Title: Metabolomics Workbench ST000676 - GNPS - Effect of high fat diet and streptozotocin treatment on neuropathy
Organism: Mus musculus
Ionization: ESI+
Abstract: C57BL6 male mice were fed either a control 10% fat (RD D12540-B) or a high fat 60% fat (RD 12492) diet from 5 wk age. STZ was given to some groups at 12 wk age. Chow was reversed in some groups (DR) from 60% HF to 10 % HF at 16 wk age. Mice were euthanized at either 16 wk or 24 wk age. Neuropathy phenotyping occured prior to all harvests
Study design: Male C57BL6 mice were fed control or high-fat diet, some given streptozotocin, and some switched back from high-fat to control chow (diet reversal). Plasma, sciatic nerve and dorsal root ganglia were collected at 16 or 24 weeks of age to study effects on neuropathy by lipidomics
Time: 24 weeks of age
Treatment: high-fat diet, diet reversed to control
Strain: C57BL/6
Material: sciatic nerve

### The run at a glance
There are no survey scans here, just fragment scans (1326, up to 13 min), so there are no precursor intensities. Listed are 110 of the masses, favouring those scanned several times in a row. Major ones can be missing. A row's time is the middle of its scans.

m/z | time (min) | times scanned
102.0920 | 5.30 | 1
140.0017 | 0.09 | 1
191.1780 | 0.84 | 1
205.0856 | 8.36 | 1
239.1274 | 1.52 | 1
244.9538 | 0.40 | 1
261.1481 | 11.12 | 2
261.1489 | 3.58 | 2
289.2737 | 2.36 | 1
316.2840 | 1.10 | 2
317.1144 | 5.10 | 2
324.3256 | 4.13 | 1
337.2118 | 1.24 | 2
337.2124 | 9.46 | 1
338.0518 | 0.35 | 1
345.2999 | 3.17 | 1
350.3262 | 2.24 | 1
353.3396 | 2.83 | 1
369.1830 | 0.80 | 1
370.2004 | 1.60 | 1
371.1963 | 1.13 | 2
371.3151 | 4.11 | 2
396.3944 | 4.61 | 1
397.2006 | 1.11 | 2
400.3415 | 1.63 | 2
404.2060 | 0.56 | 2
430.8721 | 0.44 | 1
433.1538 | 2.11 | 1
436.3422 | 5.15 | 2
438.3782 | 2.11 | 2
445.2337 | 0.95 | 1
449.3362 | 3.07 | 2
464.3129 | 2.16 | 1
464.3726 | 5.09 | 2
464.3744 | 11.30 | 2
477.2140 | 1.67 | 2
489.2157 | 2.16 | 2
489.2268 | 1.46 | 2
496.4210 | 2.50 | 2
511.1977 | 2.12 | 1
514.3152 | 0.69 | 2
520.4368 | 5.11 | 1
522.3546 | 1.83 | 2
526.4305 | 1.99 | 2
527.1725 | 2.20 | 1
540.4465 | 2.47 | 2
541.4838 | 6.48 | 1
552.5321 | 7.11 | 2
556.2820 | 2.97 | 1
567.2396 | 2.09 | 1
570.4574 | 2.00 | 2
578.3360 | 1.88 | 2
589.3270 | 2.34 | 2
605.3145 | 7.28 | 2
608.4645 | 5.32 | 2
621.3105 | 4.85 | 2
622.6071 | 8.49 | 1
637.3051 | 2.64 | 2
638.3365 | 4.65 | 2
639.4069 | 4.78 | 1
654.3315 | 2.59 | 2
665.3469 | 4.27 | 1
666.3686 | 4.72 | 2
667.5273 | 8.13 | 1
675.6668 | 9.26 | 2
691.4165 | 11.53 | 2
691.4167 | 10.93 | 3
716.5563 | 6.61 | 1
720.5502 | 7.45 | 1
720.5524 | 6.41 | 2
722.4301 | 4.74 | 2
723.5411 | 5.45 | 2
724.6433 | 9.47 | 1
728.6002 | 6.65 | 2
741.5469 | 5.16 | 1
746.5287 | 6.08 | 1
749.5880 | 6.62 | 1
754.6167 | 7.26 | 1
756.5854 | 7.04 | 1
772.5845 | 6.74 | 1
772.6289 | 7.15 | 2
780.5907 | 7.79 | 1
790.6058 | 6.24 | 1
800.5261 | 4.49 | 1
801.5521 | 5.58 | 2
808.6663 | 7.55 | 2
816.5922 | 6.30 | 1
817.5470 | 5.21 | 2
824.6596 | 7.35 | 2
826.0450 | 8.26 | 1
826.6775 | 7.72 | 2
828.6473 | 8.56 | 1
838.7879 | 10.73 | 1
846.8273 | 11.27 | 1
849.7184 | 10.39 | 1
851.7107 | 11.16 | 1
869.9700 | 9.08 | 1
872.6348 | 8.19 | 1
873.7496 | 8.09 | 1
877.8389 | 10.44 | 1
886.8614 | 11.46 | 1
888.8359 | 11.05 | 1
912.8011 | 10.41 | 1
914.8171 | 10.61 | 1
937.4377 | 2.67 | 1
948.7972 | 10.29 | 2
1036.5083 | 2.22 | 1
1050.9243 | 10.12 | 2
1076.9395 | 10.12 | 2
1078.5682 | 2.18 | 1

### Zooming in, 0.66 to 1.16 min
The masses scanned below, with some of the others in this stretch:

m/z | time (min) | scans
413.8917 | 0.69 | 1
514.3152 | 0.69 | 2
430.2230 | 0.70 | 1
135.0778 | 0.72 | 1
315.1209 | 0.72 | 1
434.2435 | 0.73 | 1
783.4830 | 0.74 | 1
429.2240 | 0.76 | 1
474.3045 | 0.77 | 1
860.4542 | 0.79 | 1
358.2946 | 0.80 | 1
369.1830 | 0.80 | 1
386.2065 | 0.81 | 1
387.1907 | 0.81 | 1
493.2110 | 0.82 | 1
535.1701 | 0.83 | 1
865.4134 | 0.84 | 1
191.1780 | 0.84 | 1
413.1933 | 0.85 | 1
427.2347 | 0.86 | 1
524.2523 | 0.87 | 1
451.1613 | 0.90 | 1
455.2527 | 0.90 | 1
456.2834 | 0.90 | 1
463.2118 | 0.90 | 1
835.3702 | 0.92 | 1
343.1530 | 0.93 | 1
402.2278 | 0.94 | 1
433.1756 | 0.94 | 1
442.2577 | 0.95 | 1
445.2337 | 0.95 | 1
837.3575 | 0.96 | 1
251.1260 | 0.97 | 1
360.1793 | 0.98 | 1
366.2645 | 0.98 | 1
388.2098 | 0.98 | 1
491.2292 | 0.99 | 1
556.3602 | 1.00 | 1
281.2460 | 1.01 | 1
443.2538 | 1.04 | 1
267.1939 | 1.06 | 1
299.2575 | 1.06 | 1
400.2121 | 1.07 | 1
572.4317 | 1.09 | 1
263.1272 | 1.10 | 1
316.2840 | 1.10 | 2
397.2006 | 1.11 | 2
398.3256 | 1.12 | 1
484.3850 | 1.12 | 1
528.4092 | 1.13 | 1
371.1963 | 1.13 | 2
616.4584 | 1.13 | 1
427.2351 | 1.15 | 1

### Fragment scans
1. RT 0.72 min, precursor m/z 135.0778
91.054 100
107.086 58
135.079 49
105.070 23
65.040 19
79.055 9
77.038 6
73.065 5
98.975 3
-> Ion C9H11O+, likely [M+H]+ of C9H10O; structure open. (p = 0.86).
Chance of each structure for C9H10O [M+H]+: Phenylacetone, CC(=O)Cc1ccccc1 (0.21) | 2,4-Dimethylbenzaldehyde, Cc1ccc(C=O)c(C)c1 (0.12) | 3,4-Dimethylbenzaldehyde, Cc1ccc(C=O)cc1C (0.03) | none of these (0.64)
Fragment ions: 77.038 C6H5+ (C3H6O lost) | 79.055 C6H7+ (C3H4O lost) | 91.054 C7H7+ (C2H4O lost) | 105.070 C8H9+ (CH2O lost) | 107.086 C8H11+ (CO lost) | 135.079 precursor

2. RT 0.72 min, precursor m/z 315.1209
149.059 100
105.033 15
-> [M+H]+ of C18H18O5, probably Diethylene glycol dibenzoate, O=C(OCCOCCOC(=O)c1ccccc1)c1ccccc1. (p = 0.89).
Chance of each structure for C18H18O5 [M+H]+: Diethylene glycol dibenzoate, O=C(OCCOCCOC(=O)c1ccccc1)c1ccccc1 (0.89) | none of these (0.11)
Fragment ions: 105.033 C7H5O+ benzoyl | 149.059 C9H9O2+ (piece *CCOC(=O)c1ccccc1)

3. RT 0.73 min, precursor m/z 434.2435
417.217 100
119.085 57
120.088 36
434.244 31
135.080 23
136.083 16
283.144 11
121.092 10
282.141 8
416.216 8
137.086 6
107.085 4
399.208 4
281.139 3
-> Ion formula probably C26H32N3O3+. This scan alone may not settle the call. (p = 0.68).
Fragment ions: 119.085 C9H11+ | 135.080 C9H11O+ | 283.144 C17H19N2O2+ (C9H13NO lost) | 417.217 C26H29N2O3+ (NH3 lost) | 434.244 precursor

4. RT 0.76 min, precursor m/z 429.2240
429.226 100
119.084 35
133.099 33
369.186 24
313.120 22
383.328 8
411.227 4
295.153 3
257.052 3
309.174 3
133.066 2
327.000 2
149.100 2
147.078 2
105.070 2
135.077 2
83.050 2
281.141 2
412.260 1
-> Ion formula probably C25H33O6+. This scan alone may not settle the call.

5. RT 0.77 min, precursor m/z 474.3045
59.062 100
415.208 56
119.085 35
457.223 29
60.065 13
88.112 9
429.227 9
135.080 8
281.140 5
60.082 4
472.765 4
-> Small ions: 119.085 C9H11+, 88.112 C5H14N+.

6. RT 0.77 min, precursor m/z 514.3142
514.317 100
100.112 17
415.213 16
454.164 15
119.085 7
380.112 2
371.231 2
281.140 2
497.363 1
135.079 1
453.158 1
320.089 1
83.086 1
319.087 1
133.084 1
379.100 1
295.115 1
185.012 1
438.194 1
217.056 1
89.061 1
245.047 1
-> Small ions: 119.085 C9H11+, 100.112 C6H14N+, 83.086 C6H11+.

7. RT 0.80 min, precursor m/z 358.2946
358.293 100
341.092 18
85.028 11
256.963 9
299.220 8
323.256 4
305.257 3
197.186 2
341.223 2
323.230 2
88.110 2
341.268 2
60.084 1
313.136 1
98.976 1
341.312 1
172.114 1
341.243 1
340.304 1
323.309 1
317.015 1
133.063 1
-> Ion formula C20H40NO4+; adduct and structure open.

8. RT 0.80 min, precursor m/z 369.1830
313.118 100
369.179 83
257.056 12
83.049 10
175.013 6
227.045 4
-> Ion formula probably C21H25N2O4+. (p = 0.73).
Fragment ions: 83.049 C5H7O+ | 227.045 C12H7N2O3+ (C9H18O lost) | 257.056 C13H9N2O4+ (C8H16 lost) | 313.118 C17H17N2O4+ (C4H8 lost) | 369.179 precursor

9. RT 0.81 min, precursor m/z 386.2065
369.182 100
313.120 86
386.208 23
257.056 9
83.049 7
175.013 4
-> Ion formula probably C19H33NO5P+. (p = 0.57).
Fragment ions: 83.049 C5H7O+ | 257.056 C11H14O5P+ (C8H19N lost) | 313.120 C15H22O5P+ (C4H11N lost) | 369.182 C19H30O5P+ (NH3 lost) | 386.208 precursor

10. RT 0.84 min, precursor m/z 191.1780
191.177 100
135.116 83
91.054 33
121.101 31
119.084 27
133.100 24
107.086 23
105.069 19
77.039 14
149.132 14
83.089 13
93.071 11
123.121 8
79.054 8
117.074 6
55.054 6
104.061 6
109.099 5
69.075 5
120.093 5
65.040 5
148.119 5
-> Candidate ion formulas, none certain: C14H23+ 0.55. If C14H23+: peaks explained: 149.132 C11H17+, 135.116 C10H15+, 133.100 C10H13+, 121.101 C9H13+, 119.084 C9H11+, 107.086 C8H11+, 105.069 C8H9+, 91.054 C7H7+, 79.054 C6H7+, 77.039 C6H5+, 55.054 C4H7+. Neutral losses: C4H8 to 135.116.

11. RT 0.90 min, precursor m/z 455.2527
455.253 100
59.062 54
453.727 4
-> Ion formula probably C26H35N2O5+. This ion alone may not settle the call.

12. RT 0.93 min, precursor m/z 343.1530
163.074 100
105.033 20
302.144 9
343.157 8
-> Tentatively Di(propylene glycol) dibenzoate, CC(COCC(C)OC(=O)c1ccccc1)OC(=O)c1ccccc1 (C20H22O5, [M+H]+). (p = 0.69). Class: Benzene and substituted derivatives.
Chance of each structure for C20H22O5 [M+H]+: Di(propylene glycol) dibenzoate, CC(COCC(C)OC(=O)c1ccccc1)OC(=O)c1ccccc1 (0.69) | 2-(2-benzoyloxypropoxy)propyl benzoate, CC(COC(=O)c1ccccc1)OCC(C)OC(=O)c1ccccc1 (0.09) | 3-(3-benzoyloxypropoxy)propyl benzoate, O=C(OCCCOCCCOC(=O)c1ccccc1)c1ccccc1 (0.08) | 2-(1-benzoyloxypropan-2-yloxy)propyl benzoate, CC(COC(=O)c1ccccc1)OC(C)COC(=O)c1ccccc1 (0.08) | none of these (0.06)
Fragment ions: 105.033 C7H5O+ | 163.074 C10H11O2+ (C10H12O3 lost) | 343.157 precursor

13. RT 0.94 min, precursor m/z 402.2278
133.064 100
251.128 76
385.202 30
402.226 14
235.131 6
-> Ion formula probably C23H32NO5+. (p = 0.67).
Fragment ions: 133.064 C9H9O+ | 235.131 C14H19O3+ (C9H13NO2 lost) | 251.128 C14H19O4+ (C9H13NO lost) | 385.202 C23H29O5+ (NH3 lost) | 402.226 precursor

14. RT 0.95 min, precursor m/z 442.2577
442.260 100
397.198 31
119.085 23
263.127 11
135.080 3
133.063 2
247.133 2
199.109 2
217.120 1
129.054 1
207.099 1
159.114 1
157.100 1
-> Ion formula probably C26H36NO5+. (p = 0.56).
Fragment ions: 119.085 C9H11+ | 133.063 C9H9O+ | 135.080 C9H11O+ | 247.133 C15H19O3+ (C11H17NO2 lost) | 263.127 C15H19O4+ (C11H17NO lost) | 397.198 C24H29O5+ (C2H7N lost) | 442.260 precursor

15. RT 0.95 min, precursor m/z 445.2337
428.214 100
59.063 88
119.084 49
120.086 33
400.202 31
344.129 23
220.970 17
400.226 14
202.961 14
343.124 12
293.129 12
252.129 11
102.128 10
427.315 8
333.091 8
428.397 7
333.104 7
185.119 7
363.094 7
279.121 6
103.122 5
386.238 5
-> Small ions: 103.122 C5H15N2+, 102.128 C6H16N+.

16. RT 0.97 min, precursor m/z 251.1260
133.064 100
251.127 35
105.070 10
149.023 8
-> Ion C14H19O4+, likely [M+H]+ of C14H18O4; structure open. (p = 0.81).
Fragment ions: 105.070 C8H9+ (C6H10O4 lost) | 133.064 C9H9O+ (C5H10O3 lost) | 149.023 C8H5O3+ (C6H14O lost) | 251.127 precursor

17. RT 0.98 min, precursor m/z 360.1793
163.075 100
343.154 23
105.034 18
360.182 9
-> Appears at about the same time as scan 12, and together they fit one molecule, C20H22O5, as [M+H]+ there and [M+NH4]+ here. [M+NH4]+ of C20H22O5; a weak lead is Di(propylene glycol) dibenzoate, CC(COCC(C)OC(=O)c1ccccc1)OC(=O)c1ccccc1 or something close to it. (p = 0.58).
Chance of each structure for C20H22O5 [M+NH4]+: Di(propylene glycol) dibenzoate, CC(COCC(C)OC(=O)c1ccccc1)OC(=O)c1ccccc1 (0.40) | 3-(3-benzoyloxypropoxy)propyl benzoate, O=C(OCCCOCCCOC(=O)c1ccccc1)c1ccccc1 (0.08) | 2-(2-benzoyloxypropoxy)propyl benzoate, CC(COC(=O)c1ccccc1)OCC(C)OC(=O)c1ccccc1 (0.04) | 2-(1-benzoyloxypropan-2-yloxy)propyl benzoate, CC(COC(=O)c1ccccc1)OC(C)COC(=O)c1ccccc1 (0.03) | none of these (0.45)
Fragment ions: 105.034 C7H5O+ | 163.075 C10H11O2+ (C10H15NO3 lost) | 343.154 C20H23O5+ (NH3 lost) | 360.182 precursor

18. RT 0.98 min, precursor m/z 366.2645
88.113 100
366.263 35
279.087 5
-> Ion formula probably C21H36NO4+. (p = 0.85).
Fragment ions: 88.113 C5H14N+ | 366.263 precursor

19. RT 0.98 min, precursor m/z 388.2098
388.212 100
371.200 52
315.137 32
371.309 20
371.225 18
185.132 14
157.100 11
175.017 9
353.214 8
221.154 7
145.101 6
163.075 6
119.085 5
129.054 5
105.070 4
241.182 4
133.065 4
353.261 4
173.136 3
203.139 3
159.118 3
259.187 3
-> Neutral losses: C8H13NO5 to 185.132. Small ions: 157.100 C12H13+, 145.101 C11H13+, 119.085 C9H11+, 105.070 C8H9+.

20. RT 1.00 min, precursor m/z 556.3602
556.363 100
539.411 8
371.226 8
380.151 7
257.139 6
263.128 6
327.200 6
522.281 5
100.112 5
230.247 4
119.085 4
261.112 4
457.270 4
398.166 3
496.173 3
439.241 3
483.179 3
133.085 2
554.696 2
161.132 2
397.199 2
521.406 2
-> Small ions: 161.132 C12H17+, 119.085 C9H11+, 100.112 C6H14N+.

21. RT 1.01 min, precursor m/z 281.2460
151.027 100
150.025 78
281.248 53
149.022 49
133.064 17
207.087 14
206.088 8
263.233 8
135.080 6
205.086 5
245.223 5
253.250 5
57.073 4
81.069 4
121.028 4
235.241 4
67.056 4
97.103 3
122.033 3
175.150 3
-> Ion formula probably C18H33O2+. May be an in-source fragment. Much of the strong signal is not assigned to this ion.

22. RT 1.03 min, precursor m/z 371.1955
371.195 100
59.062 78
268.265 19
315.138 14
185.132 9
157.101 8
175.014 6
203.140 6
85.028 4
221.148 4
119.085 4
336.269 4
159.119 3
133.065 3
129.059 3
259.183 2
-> Small ions: 157.101 C12H13+, 119.085 C9H11+, 85.028 C4H5O2+.

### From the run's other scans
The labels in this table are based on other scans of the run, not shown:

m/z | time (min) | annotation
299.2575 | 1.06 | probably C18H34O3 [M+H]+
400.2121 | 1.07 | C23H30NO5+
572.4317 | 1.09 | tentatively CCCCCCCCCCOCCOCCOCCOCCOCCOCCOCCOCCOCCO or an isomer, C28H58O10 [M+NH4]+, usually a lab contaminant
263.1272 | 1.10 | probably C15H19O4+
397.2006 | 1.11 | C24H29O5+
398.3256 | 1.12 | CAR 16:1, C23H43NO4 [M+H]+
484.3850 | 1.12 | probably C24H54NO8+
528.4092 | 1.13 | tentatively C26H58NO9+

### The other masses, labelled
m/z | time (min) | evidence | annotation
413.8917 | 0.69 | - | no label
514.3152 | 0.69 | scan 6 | no label
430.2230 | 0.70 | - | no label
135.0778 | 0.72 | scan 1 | probably C9H10O [M+H]+
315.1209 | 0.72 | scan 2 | likely Diethylene glycol dibenzoate, C18H18O5 [M+H]+, usually a lab contaminant
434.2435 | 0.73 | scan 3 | tentatively C26H32N3O3+
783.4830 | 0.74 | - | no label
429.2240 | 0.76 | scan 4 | tentatively C25H33O6+
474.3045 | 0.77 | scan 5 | no label
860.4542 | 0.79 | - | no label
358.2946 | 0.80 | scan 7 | probably C20H40NO4+
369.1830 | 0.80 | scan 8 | tentatively C21H25N2O4+
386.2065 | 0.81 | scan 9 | tentatively C19H33NO5P+
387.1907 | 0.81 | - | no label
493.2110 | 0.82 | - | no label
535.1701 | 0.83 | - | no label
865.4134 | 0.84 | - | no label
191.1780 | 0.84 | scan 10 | no label
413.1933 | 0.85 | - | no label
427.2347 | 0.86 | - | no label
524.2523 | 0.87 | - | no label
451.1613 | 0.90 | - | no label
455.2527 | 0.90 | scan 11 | tentatively C26H35N2O5+
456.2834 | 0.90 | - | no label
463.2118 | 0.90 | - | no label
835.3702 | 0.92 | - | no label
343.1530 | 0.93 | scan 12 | tentatively Di(propylene glycol) dibenzoate, C20H22O5 [M+H]+, usually a lab contaminant
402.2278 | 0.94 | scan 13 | tentatively C23H32NO5+
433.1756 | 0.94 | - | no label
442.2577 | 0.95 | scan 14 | tentatively C26H36NO5+
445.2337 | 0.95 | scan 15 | no label
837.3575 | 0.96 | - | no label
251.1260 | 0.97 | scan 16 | probably C14H18O4 [M+H]+
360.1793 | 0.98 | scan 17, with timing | probably [M+NH4]+ of the molecule that gives 343.1530 (tentatively Di(propylene glycol) dibenzoate), usually a lab contaminant
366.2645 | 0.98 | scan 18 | tentatively C21H36NO4+
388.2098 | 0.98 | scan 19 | no label
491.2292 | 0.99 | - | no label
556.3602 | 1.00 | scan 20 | no label
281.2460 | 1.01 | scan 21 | tentatively C18H33O2+ (the spectrum may be mixed)
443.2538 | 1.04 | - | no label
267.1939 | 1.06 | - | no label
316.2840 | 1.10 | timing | probably [M+NH4]+ of the molecule that gives 299.2575 (C18H34O3)
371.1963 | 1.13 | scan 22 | no label
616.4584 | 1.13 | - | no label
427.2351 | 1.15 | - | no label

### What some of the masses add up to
- At 0.93 min, 2 masses probably come from one molecule, tentatively Di(propylene glycol) dibenzoate (C20H22O5), usually a lab contaminant: 343.1530 [M+H]+ and 360.1793 [M+NH4]+.
- At 1.06 min, 2 masses probably come from one molecule, C18H34O3: 299.2575 [M+H]+ and 316.2840 [M+NH4]+.